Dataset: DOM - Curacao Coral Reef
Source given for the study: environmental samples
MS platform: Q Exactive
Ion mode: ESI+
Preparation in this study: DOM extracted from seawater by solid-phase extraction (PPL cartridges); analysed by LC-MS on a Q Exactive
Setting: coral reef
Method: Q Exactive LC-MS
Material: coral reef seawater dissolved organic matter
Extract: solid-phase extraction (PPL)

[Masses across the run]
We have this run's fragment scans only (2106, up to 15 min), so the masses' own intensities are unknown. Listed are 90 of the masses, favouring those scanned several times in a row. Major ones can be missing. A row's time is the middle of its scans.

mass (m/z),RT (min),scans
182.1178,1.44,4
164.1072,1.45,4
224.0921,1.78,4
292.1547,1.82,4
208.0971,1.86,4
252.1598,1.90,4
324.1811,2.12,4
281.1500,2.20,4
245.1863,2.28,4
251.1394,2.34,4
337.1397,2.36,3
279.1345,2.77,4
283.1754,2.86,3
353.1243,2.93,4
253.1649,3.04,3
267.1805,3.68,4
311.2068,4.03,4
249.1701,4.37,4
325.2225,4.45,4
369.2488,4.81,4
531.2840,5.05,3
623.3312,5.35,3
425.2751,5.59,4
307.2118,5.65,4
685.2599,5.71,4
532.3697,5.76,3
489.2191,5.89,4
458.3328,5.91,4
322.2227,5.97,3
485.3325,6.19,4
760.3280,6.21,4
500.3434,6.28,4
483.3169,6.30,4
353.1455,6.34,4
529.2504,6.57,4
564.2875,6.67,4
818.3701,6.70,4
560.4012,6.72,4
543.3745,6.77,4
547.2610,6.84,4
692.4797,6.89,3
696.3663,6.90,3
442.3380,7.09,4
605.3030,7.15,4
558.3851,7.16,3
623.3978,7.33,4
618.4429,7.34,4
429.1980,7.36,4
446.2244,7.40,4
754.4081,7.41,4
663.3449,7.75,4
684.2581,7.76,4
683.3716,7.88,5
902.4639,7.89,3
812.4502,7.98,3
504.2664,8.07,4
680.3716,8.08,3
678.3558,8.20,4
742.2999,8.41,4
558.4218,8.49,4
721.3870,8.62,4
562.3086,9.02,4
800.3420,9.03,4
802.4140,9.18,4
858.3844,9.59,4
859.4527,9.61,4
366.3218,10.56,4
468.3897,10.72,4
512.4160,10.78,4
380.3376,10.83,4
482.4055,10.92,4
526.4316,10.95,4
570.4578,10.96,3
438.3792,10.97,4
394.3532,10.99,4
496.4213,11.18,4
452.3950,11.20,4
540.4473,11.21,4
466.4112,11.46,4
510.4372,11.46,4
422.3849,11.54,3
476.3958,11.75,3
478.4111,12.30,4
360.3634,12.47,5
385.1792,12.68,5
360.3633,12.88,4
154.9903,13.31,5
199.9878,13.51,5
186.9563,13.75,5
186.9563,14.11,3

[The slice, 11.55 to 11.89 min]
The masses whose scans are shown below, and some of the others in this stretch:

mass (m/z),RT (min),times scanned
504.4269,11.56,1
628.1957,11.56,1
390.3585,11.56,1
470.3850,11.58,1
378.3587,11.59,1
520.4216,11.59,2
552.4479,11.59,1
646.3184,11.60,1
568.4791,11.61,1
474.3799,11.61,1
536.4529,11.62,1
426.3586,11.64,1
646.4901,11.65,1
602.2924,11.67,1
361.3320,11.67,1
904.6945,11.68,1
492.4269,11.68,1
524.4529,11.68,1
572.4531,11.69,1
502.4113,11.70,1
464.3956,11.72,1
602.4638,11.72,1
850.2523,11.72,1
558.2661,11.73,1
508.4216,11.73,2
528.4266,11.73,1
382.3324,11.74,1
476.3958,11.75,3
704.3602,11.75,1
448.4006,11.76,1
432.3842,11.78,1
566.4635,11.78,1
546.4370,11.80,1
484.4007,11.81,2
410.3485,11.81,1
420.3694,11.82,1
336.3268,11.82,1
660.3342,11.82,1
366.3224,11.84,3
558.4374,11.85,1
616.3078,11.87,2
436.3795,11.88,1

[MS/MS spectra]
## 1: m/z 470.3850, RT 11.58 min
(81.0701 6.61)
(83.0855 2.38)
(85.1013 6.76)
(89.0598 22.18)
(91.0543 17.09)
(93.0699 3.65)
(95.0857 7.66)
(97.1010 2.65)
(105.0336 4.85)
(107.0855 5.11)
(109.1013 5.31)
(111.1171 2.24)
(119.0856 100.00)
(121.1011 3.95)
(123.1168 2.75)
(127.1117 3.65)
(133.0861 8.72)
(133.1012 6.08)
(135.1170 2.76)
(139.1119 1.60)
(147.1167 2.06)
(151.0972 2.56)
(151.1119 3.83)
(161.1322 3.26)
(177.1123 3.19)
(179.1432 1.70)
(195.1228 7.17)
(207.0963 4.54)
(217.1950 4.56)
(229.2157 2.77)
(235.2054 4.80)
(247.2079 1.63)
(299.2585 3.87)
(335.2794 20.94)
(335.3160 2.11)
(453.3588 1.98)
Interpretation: Tentative composition C27H52NO5+.
Annotated peaks: 335.2794 C18H39O5+; 235.2054 C16H27O+; 217.1950 C16H25+; 195.1228 C8H19O5+; 133.1012 C10H13+; 119.0856 C9H11+; 109.1013 C8H13+; 107.0855 C8H11+; 105.0336 C7H5O+; 95.0857 C7H11+; 91.0543 C7H7+; 85.1013 C6H13+; 81.0701 C6H9+

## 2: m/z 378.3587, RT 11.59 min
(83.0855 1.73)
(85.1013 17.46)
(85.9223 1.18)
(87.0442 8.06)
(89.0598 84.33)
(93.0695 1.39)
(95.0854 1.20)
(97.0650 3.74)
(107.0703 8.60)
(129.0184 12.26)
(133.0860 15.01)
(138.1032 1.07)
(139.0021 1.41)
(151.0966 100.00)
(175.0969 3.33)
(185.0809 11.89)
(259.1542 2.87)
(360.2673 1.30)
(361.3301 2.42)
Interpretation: Tentatively 2-[2-(2-pentadecoxyethoxy)ethoxy]ethanol, CCCCCCCCCCCCCCCOCCOCCOCCO or a related isomer (C21H44O4, [M+NH4]+).
Annotated peaks: 151.0966 C6H15O4+; 107.0703 C4H11O3+; 87.0442 C4H7O2+; 85.1013 C6H13+

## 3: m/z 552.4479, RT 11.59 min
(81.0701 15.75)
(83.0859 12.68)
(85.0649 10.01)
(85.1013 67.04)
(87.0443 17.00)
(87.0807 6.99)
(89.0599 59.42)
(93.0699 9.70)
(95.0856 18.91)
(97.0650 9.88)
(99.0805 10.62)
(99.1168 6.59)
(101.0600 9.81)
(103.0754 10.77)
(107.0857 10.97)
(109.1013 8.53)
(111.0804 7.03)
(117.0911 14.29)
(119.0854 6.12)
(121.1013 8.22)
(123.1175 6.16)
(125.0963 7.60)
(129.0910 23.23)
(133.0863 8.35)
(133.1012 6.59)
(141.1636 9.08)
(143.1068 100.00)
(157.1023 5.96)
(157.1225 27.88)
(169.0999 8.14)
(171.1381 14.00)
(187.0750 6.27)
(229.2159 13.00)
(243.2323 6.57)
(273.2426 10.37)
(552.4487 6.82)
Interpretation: Tentative composition C29H62NO8+.
Annotated peaks: 552.4487 C29H62NO8+ (precursor); 273.2426 C16H33O3+; 243.2323 C15H31O2+; 229.2159 C14H29O2+; 187.0750 C12H11O2+; 171.1381 C10H19O2+; 157.1225 C9H17O2+; 143.1068 C8H15O2+; 141.1636 C10H21+; 133.1012 C10H13+; 129.0910 C7H13O2+; 125.0963 C8H13O+; 123.1175 C9H15+; 121.1013 C9H13+; 119.0854 C9H11+; 117.0911 C6H13O2+; 111.0804 C7H11O+; 109.1013 C8H13+; 107.0857 C8H11+; 103.0754 C5H11O2+; 101.0600 C5H9O2+; 99.1168 C7H15+; 99.0805 C6H11O+; 97.0650 C6H9O+; 95.0856 C7H11+; 93.0699 C7H9+; 87.0807 C5H11O+; 87.0443 C4H7O2+; 85.1013 C6H13+; 85.0649 C5H9O+; 83.0859 C6H11+; 81.0701 C6H9+

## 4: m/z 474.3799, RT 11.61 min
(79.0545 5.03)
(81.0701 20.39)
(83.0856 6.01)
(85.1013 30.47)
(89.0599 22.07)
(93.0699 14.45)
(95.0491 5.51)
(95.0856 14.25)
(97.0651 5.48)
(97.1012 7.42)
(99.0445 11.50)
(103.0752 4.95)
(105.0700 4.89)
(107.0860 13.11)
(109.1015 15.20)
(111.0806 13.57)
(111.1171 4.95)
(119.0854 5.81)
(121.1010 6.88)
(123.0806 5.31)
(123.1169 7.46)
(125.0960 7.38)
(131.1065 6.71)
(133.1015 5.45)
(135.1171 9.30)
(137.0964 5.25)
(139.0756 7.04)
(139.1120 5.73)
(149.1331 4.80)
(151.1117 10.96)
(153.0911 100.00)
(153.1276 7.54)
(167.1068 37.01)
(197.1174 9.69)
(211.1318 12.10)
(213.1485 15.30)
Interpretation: Likely formula C26H48O6 ([M+NH4]+, ion C26H52NO6+).
Annotated peaks: 213.1485 C12H21O3+; 197.1174 C11H17O3+; 167.1068 C10H15O2+; 153.1276 C10H17O+; 153.0911 C9H13O2+; 151.1117 C10H15O+; 149.1331 C11H17+; 139.1120 C9H15O+; 139.0756 C8H11O2+; 137.0964 C9H13O+; 135.1171 C10H15+; 133.1015 C10H13+; 131.1065 C7H15O2+; 125.0960 C8H13O+; 123.1169 C9H15+; 123.0806 C8H11O+; 121.1010 C9H13+; 119.0854 C9H11+; 111.1171 C8H15+; 111.0806 C7H11O+; 109.1015 C8H13+; 107.0860 C8H11+; 105.0700 C8H9+; 103.0752 C5H11O2+; 99.0445 C5H7O2+; 97.1012 C7H13+; 97.0651 C6H9O+; 95.0856 C7H11+; 95.0491 C6H7O+; 93.0699 C7H9+; 85.1013 C6H13+; 83.0856 C6H11+; 81.0701 C6H9+; 79.0545 C6H7+

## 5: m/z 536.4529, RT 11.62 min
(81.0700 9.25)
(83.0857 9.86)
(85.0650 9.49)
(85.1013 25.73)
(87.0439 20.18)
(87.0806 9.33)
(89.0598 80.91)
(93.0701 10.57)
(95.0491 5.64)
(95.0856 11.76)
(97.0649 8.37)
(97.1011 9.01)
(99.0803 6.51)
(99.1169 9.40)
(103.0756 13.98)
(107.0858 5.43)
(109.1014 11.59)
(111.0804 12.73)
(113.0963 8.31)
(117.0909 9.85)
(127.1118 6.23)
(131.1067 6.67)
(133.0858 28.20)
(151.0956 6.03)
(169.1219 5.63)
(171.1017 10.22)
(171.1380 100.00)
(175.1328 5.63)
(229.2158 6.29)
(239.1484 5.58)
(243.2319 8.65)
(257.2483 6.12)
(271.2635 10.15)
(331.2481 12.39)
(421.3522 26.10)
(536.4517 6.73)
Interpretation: Likely formula C29H58O7 ([M+NH4]+, ion C29H62NO7+).
Annotated peaks: 536.4517 C29H62NO7+ (precursor); 421.3522 C23H49O6+; 271.2635 C17H35O2+; 257.2483 C16H33O2+; 243.2319 C15H31O2+; 239.1484 C10H23O6+; 229.2158 C14H29O2+; 175.1328 C9H19O3+; 171.1380 C10H19O2+; 171.1017 C9H15O3+; 169.1219 C10H17O2+; 151.0956 C6H15O4+; 131.1067 C7H15O2+; 127.1118 C8H15O+; 117.0909 C6H13O2+; 113.0963 C7H13O+; 111.0804 C7H11O+; 109.1014 C8H13+; 107.0858 C8H11+; 103.0756 C5H11O2+; 99.1169 C7H15+; 99.0803 C6H11O+; 97.1011 C7H13+; 97.0649 C6H9O+; 95.0856 C7H11+; 95.0491 C6H7O+; 93.0701 C7H9+; 87.0806 C5H11O+; 87.0439 C4H7O2+; 85.1013 C6H13+; 85.0650 C5H9O+; 83.0857 C6H11+; 81.0700 C6H9+

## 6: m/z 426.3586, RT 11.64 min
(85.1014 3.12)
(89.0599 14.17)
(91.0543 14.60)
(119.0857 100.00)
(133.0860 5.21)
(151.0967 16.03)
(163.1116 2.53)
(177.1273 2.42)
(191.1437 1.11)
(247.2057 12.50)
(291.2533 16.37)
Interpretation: Ion formula C25H48NO4+; adduct and structure open.
Annotated peaks: 291.2533 C16H35O4+; 151.0967 C6H15O4+; 119.0857 C9H11+; 91.0543 C7H7+

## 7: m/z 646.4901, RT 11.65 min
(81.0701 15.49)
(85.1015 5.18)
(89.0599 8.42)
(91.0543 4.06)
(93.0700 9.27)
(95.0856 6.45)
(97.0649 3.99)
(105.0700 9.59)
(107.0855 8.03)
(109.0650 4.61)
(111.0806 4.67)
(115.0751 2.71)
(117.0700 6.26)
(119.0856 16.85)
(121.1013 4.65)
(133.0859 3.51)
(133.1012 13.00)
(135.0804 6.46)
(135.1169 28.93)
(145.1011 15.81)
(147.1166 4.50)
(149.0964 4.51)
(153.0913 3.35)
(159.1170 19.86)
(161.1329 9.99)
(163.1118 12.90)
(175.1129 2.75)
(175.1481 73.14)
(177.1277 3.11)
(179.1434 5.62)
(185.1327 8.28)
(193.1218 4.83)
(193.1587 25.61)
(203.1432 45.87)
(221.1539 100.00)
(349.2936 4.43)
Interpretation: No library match. Candidate ion formulas, none certain: C35H68NO9+ 0.78. Assuming C35H68NO9+: assigned product ions: 221.1539 C14H21O2+, 203.1432 C14H19O+, 193.1587 C13H21O+, 193.1218 C12H17O2+, 185.1327 C14H17+, 179.1434 C12H19O+, 175.1481 C13H19+, 163.1118 C11H15O+, 161.1329 C12H17+, 159.1170 C12H15+, 149.0964 C10H13O+, 147.1166 C11H15+, 145.1011 C11H13+, 135.1169 C10H15+, 135.0804 C9H11O+, 133.1012 C10H13+, 121.1013 C9H13+, 119.0856 C9H11+, 117.0700 C9H9+, 111.0806 C7H11O+, 109.0650 C7H9O+, 107.0855 C8H11+, 105.0700 C8H9+, 95.0856 C7H11+, 93.0700 C7H9+, 91.0543 C7H7+, 85.1015 C6H13+, 81.0701 C6H9+.

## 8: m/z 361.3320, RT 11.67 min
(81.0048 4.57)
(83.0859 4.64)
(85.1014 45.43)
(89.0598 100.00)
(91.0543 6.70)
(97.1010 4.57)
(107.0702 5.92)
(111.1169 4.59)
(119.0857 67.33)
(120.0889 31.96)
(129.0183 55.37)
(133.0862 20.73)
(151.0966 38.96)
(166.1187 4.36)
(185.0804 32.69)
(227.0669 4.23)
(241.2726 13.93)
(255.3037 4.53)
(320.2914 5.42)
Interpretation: Appears at about the same time as scan 2, and the two masses fit one molecule, C21H44O4, as [M+NH4]+ there and [M+H]+ here. So this ion is probably C21H45O4+.
Annotated peaks: 151.0966 C6H15O4+; 119.0857 C9H11+; 111.1169 C8H15+; 107.0702 C4H11O3+; 97.1010 C7H13+; 91.0543 C7H7+; 85.1014 C6H13+; 83.0859 C6H11+

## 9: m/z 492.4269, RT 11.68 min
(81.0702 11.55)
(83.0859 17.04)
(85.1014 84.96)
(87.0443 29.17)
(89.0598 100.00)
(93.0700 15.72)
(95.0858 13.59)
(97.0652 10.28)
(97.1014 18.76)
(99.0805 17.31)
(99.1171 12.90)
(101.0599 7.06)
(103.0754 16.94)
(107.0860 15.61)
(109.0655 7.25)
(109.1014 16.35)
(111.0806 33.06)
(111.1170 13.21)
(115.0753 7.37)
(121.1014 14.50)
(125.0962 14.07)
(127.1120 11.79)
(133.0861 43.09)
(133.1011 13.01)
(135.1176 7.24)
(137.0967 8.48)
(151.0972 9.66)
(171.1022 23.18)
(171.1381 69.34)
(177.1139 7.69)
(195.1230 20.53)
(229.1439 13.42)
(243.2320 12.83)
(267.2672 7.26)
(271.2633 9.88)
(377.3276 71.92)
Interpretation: Likely formula C27H54O6 ([M+NH4]+, ion C27H58NO6+).
Annotated peaks: 377.3276 C21H45O5+; 271.2633 C17H35O2+; 243.2320 C15H31O2+; 229.1439 C12H21O4+; 195.1230 C8H19O5+; 171.1381 C10H19O2+; 171.1022 C9H15O3+; 151.0972 C6H15O4+; 137.0967 C9H13O+; 135.1176 C10H15+; 133.1011 C10H13+; 127.1120 C8H15O+; 125.0962 C8H13O+; 121.1014 C9H13+; 115.0753 C6H11O2+; 111.1170 C8H15+; 111.0806 C7H11O+; 109.1014 C8H13+; 109.0655 C7H9O+; 107.0860 C8H11+; 103.0754 C5H11O2+; 101.0599 C5H9O2+; 99.1171 C7H15+; 99.0805 C6H11O+; 97.1014 C7H13+; 97.0652 C6H9O+; 95.0858 C7H11+; 93.0700 C7H9+; 87.0443 C4H7O2+; 85.1014 C6H13+; 83.0859 C6H11+; 81.0702 C6H9+

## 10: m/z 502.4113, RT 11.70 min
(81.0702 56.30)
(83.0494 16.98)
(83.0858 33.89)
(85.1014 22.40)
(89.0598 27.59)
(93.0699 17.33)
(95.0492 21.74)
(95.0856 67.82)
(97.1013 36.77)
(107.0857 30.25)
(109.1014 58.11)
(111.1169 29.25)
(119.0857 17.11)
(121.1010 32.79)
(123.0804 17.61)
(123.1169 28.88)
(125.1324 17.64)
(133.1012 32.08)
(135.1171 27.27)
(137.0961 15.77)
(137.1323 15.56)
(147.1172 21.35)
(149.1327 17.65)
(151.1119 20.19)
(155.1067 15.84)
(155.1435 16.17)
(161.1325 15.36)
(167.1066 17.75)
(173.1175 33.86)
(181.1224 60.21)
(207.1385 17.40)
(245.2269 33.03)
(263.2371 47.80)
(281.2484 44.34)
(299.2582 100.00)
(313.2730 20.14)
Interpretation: Tentative composition C28H56NO6+.
Annotated peaks: 313.2730 C19H37O3+; 299.2582 C18H35O3+; 281.2484 C18H33O2+; 263.2371 C18H31O+; 245.2269 C18H29+; 207.1385 C13H19O2+; 181.1224 C11H17O2+; 173.1175 C9H17O3+; 167.1066 C10H15O2+; 161.1325 C12H17+; 155.1435 C10H19O+; 155.1067 C9H15O2+; 151.1119 C10H15O+; 149.1327 C11H17+; 147.1172 C11H15+; 137.1323 C10H17+; 137.0961 C9H13O+; 135.1171 C10H15+; 133.1012 C10H13+; 125.1324 C9H17+; 123.1169 C9H15+; 123.0804 C8H11O+; 121.1010 C9H13+; 119.0857 C9H11+; 111.1169 C8H15+; 109.1014 C8H13+; 107.0857 C8H11+; 97.1013 C7H13+; 95.0856 C7H11+; 95.0492 C6H7O+; 93.0699 C7H9+; 85.1014 C6H13+; 83.0858 C6H11+; 83.0494 C5H7O+; 81.0702 C6H9+

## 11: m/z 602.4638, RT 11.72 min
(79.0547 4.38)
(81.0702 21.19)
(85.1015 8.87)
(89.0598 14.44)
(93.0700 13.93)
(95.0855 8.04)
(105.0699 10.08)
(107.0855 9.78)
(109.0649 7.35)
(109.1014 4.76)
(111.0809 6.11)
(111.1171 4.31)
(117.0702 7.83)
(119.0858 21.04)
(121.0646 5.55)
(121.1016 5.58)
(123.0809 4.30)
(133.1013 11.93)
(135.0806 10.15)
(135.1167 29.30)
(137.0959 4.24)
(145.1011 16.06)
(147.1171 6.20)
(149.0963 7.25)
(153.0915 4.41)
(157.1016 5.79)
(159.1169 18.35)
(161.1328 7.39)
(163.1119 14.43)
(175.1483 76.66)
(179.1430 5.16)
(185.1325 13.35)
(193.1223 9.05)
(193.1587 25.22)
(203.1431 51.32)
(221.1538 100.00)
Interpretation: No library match. Candidate ion formulas, none certain: C33H64NO8+ 0.82. Assuming C33H64NO8+: fragment formulas: 221.1538 C14H21O2+, 203.1431 C14H19O+, 193.1587 C13H21O+, 193.1223 C12H17O2+, 185.1325 C14H17+, 179.1430 C12H19O+, 175.1483 C13H19+, 163.1119 C11H15O+, 161.1328 C12H17+, 159.1169 C12H15+, 157.1016 C12H13+, 153.0915 C9H13O2+, 149.0963 C10H13O+, 147.1171 C11H15+, 145.1011 C11H13+, 137.0959 C9H13O+, 135.1167 C10H15+, 135.0806 C9H11O+, 133.1013 C10H13+, 123.0809 C8H11O+, 121.1016 C9H13+, 121.0646 C8H9O+, 119.0858 C9H11+, 117.0702 C9H9+, 111.1171 C8H15+, 111.0809 C7H11O+, 109.1014 C8H13+, 109.0649 C7H9O+, 107.0855 C8H11+, 105.0699 C8H9+, 95.0855 C7H11+, 93.0700 C7H9+, 85.1015 C6H13+, 81.0702 C6H9+, 79.0547 C6H7+.

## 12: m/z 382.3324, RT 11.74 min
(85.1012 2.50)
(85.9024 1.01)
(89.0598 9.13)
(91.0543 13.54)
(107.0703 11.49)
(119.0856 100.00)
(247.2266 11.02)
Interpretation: Tentative composition C23H44NO3+.
Annotated peaks: 247.2266 C14H31O3+; 119.0856 C9H11+; 107.0703 C4H11O3+; 91.0543 C7H7+

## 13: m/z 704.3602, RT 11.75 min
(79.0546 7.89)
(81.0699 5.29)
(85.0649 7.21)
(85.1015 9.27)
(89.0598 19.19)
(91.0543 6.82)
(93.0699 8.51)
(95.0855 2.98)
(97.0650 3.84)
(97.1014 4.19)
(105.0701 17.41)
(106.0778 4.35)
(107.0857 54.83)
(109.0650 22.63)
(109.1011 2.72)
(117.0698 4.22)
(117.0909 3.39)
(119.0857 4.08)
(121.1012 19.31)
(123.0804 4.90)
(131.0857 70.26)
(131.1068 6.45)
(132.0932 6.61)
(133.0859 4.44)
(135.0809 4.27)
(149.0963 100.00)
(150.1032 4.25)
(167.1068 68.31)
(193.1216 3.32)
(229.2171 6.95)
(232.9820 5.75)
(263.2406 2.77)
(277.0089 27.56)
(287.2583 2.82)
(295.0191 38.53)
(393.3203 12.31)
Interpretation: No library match. Candidate ion formulas, none certain: C32H54N3O14+ 0.27. Low-mass fragments fit 149.0963 C10H13O+, 131.1068 C7H15O2+, 131.0857 C10H11+, 121.1012 C9H13+, 109.0650 C7H9O+, 107.0857 C8H11+, 105.0701 C8H9+, 93.0699 C7H9+, 91.0543 C7H7+, 89.0598 C4H9O2+, 85.1015 C6H13+, 85.0649 C5H9O+, 81.0699 C6H9+, 79.0546 C6H7+. Often a marker: 89.0598 (polyethylene glycol unit); isomers are possible.

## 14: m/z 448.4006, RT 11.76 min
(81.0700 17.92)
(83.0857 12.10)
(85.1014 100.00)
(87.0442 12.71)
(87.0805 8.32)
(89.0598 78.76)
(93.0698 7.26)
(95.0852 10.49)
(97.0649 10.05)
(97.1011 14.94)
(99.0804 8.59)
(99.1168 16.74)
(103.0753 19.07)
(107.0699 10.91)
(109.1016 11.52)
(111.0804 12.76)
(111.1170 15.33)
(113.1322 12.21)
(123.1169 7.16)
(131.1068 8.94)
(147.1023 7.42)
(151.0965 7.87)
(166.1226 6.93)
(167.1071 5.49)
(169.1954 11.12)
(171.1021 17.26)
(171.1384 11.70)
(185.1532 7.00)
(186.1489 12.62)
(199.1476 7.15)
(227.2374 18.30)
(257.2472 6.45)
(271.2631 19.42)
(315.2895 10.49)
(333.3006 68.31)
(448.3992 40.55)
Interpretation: Tentative composition C25H54NO5+.
Annotated peaks: 448.3992 C25H54NO5+ (precursor); 333.3006 C19H41O4+; 315.2895 C19H39O3+; 271.2631 C17H35O2+; 257.2472 C16H33O2+; 227.2374 C15H31O+; 199.1476 C15H19+; 186.1489 C10H20NO2+; 185.1532 C11H21O2+; 171.1384 C10H19O2+; 171.1021 C9H15O3+; 169.1954 C12H25+; 167.1071 C10H15O2+; 166.1226 C10H16NO+; 151.0965 C6H15O4+; 147.1023 C7H15O3+; 131.1068 C7H15O2+; 123.1169 C9H15+; 113.1322 C8H17+; 111.1170 C8H15+; 111.0804 C7H11O+; 109.1016 C8H13+; 107.0699 C4H11O3+; 103.0753 C5H11O2+; 99.1168 C7H15+; 99.0804 C6H11O+; 97.1011 C7H13+; 97.0649 C6H9O+; 95.0852 C7H11+; 93.0698 C7H9+; 87.0805 C5H11O+; 87.0442 C4H7O2+; 85.1014 C6H13+; 83.0857 C6H11+; 81.0700 C6H9+

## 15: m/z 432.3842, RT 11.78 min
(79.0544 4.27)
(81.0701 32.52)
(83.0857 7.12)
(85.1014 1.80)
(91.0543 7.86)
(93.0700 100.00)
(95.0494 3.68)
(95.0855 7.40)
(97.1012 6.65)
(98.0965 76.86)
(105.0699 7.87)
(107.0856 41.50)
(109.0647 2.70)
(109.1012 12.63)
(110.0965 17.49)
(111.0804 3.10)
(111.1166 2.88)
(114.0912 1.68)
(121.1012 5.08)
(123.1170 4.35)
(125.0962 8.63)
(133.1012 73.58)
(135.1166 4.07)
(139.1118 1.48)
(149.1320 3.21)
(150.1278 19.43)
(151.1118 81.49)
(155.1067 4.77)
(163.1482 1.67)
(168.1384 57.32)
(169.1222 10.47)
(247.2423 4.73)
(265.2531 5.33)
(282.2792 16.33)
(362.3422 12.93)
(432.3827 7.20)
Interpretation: Likely formula C28H49NO2 ([M+H]+, ion C28H50NO2+).
Annotated peaks: 432.3827 C28H50NO2+ (precursor); 362.3422 C24H44NO+; 282.2792 C18H36NO+; 265.2531 C18H33O+; 247.2423 C18H31+; 169.1222 C10H17O2+; 168.1384 C10H18NO+; 155.1067 C9H15O2+; 151.1118 C10H15O+; 150.1278 C10H16N+; 135.1166 C10H15+; 133.1012 C10H13+; 125.0962 C8H13O+; 123.1170 C9H15+; 121.1012 C9H13+; 110.0965 C7H12N+; 109.1012 C8H13+; 107.0856 C8H11+; 105.0699 C8H9+; 98.0965 C6H12N+; 97.1012 C7H13+; 95.0855 C7H11+; 93.0700 C7H9+; 91.0543 C7H7+; 83.0857 C6H11+; 81.0701 C6H9+; 79.0544 C6H7+

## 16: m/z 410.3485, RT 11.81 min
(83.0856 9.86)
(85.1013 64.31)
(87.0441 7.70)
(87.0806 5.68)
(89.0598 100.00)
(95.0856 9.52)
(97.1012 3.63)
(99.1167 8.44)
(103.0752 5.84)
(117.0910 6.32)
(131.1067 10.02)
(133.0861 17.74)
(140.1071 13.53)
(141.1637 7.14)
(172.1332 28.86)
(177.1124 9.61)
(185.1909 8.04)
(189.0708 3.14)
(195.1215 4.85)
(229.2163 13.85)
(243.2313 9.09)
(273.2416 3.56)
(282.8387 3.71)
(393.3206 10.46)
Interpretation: Ion formula C21H48NO6+; adduct and structure open.
Annotated peaks: 393.3206 C21H45O6+; 185.1909 C12H25O+; 172.1332 C9H18NO2+; 141.1637 C10H21+; 131.1067 C7H15O2+; 117.0910 C6H13O2+; 103.0752 C5H11O2+; 99.1167 C7H15+; 95.0856 C7H11+; 87.0806 C5H11O+; 87.0441 C4H7O2+; 85.1013 C6H13+; 83.0856 C6H11+

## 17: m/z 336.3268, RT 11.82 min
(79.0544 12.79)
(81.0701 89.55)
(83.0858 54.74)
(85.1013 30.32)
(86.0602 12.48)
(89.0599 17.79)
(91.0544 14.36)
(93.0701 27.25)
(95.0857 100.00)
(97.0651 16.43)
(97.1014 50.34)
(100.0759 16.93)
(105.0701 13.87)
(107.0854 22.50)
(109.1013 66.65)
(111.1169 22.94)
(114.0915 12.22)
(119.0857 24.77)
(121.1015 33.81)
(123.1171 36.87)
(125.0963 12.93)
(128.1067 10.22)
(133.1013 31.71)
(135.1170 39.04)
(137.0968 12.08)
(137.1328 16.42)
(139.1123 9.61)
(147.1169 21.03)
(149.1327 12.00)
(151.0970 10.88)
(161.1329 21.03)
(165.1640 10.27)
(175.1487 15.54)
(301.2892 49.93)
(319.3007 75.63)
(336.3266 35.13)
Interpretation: Likely formula C22H41NO ([M+H]+, ion C22H42NO+).
Annotated peaks: 336.3266 C22H42NO+ (precursor); 319.3007 C22H39O+; 301.2892 C22H37+; 175.1487 C13H19+; 165.1640 C12H21+; 161.1329 C12H17+; 149.1327 C11H17+; 147.1169 C11H15+; 139.1123 C9H15O+; 137.1328 C10H17+; 137.0968 C9H13O+; 135.1170 C10H15+; 133.1013 C10H13+; 128.1067 C7H14NO+; 125.0963 C8H13O+; 123.1171 C9H15+; 121.1015 C9H13+; 119.0857 C9H11+; 114.0915 C6H12NO+; 111.1169 C8H15+; 109.1013 C8H13+; 107.0854 C8H11+; 105.0701 C8H9+; 100.0759 C5H10NO+; 97.1014 C7H13+; 97.0651 C6H9O+; 95.0857 C7H11+; 93.0701 C7H9+; 91.0544 C7H7+; 86.0602 C4H8NO+; 85.1013 C6H13+; 83.0858 C6H11+; 81.0701 C6H9+; 79.0544 C6H7+

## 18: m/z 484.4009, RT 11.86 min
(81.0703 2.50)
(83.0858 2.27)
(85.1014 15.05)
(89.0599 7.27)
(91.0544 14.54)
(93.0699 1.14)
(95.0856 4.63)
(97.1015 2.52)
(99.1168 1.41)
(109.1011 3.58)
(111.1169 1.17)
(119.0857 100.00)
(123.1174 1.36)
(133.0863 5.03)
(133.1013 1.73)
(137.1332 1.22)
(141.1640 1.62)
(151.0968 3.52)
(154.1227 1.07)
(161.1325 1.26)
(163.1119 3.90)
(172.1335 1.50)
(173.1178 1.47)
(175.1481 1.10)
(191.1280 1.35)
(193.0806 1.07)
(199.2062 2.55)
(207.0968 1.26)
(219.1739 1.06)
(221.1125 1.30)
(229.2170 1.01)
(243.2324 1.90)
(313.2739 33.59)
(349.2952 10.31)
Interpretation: Ion formula C28H54NO5+; adduct and structure open.
Annotated peaks: 349.2952 C19H41O5+; 313.2739 C19H37O3+; 119.0857 C9H11+; 95.0856 C7H11+; 91.0544 C7H7+; 85.1014 C6H13+

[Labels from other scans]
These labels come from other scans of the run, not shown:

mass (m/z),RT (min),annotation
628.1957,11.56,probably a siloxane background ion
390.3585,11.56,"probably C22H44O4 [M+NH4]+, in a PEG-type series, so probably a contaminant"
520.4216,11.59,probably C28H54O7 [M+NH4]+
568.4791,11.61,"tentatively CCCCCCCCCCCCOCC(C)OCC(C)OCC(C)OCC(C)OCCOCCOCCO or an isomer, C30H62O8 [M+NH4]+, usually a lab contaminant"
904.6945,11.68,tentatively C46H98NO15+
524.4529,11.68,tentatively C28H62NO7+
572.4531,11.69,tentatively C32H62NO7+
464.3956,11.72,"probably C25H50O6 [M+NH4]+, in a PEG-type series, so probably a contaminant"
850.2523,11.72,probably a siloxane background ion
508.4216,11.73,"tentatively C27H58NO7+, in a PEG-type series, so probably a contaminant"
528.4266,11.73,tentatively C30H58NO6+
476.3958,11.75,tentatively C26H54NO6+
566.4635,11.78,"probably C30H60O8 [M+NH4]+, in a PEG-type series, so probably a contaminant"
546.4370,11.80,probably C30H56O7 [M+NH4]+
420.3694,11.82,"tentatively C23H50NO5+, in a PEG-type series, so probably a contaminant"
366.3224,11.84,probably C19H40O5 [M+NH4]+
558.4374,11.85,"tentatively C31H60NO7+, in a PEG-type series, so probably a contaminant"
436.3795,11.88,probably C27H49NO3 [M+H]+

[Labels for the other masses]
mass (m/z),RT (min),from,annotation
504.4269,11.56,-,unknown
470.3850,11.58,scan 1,"tentatively C27H52NO5+, in a PEG-type series, so probably a contaminant"
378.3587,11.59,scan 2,"tentatively 2-[2-(2-pentadecoxyethoxy)ethoxy]ethanol or an isomer, C21H44O4 [M+NH4]+, usually a lab contaminant"
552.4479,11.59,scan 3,"tentatively C29H62NO8+, in a PEG-type series, so probably a contaminant"
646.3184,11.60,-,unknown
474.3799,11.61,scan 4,probably C26H48O6 [M+NH4]+
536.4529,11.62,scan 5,probably C29H58O7 [M+NH4]+
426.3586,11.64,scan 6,"C25H48NO4+, in a PEG-type series, so probably a contaminant"
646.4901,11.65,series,"probably an ethoxylated polymer, one of a series with steps of C2H4O"
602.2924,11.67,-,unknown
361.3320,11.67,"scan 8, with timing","probably [M+H]+ of the molecule that gives 378.3587 (tentatively 2-[2-(2-pentadecoxyethoxy)ethoxy]ethanol or an isomer), usually a lab contaminant"
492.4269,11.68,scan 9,probably C27H54O6 [M+NH4]+
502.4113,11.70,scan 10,tentatively C28H56NO6+
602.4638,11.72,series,"probably an ethoxylated polymer, one of a series with steps of C2H4O"
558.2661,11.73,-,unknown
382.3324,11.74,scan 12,"tentatively C23H44NO3+, in a PEG-type series, so probably a contaminant"
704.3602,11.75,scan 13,unknown
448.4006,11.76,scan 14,tentatively C25H54NO5+
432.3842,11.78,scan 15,probably C28H49NO2 [M+H]+
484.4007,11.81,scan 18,C28H54NO5+
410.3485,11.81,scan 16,C21H48NO6+
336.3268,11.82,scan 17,probably C22H41NO [M+H]+
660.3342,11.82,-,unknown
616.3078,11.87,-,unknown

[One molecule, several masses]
- At 11.59 min, 2 masses probably come from one molecule, tentatively 2-[2-(2-pentadecoxyethoxy)ethoxy]ethanol or an isomer (C21H44O4), usually a lab contaminant: 378.3587 [M+NH4]+ and 361.3320 [M+H]+.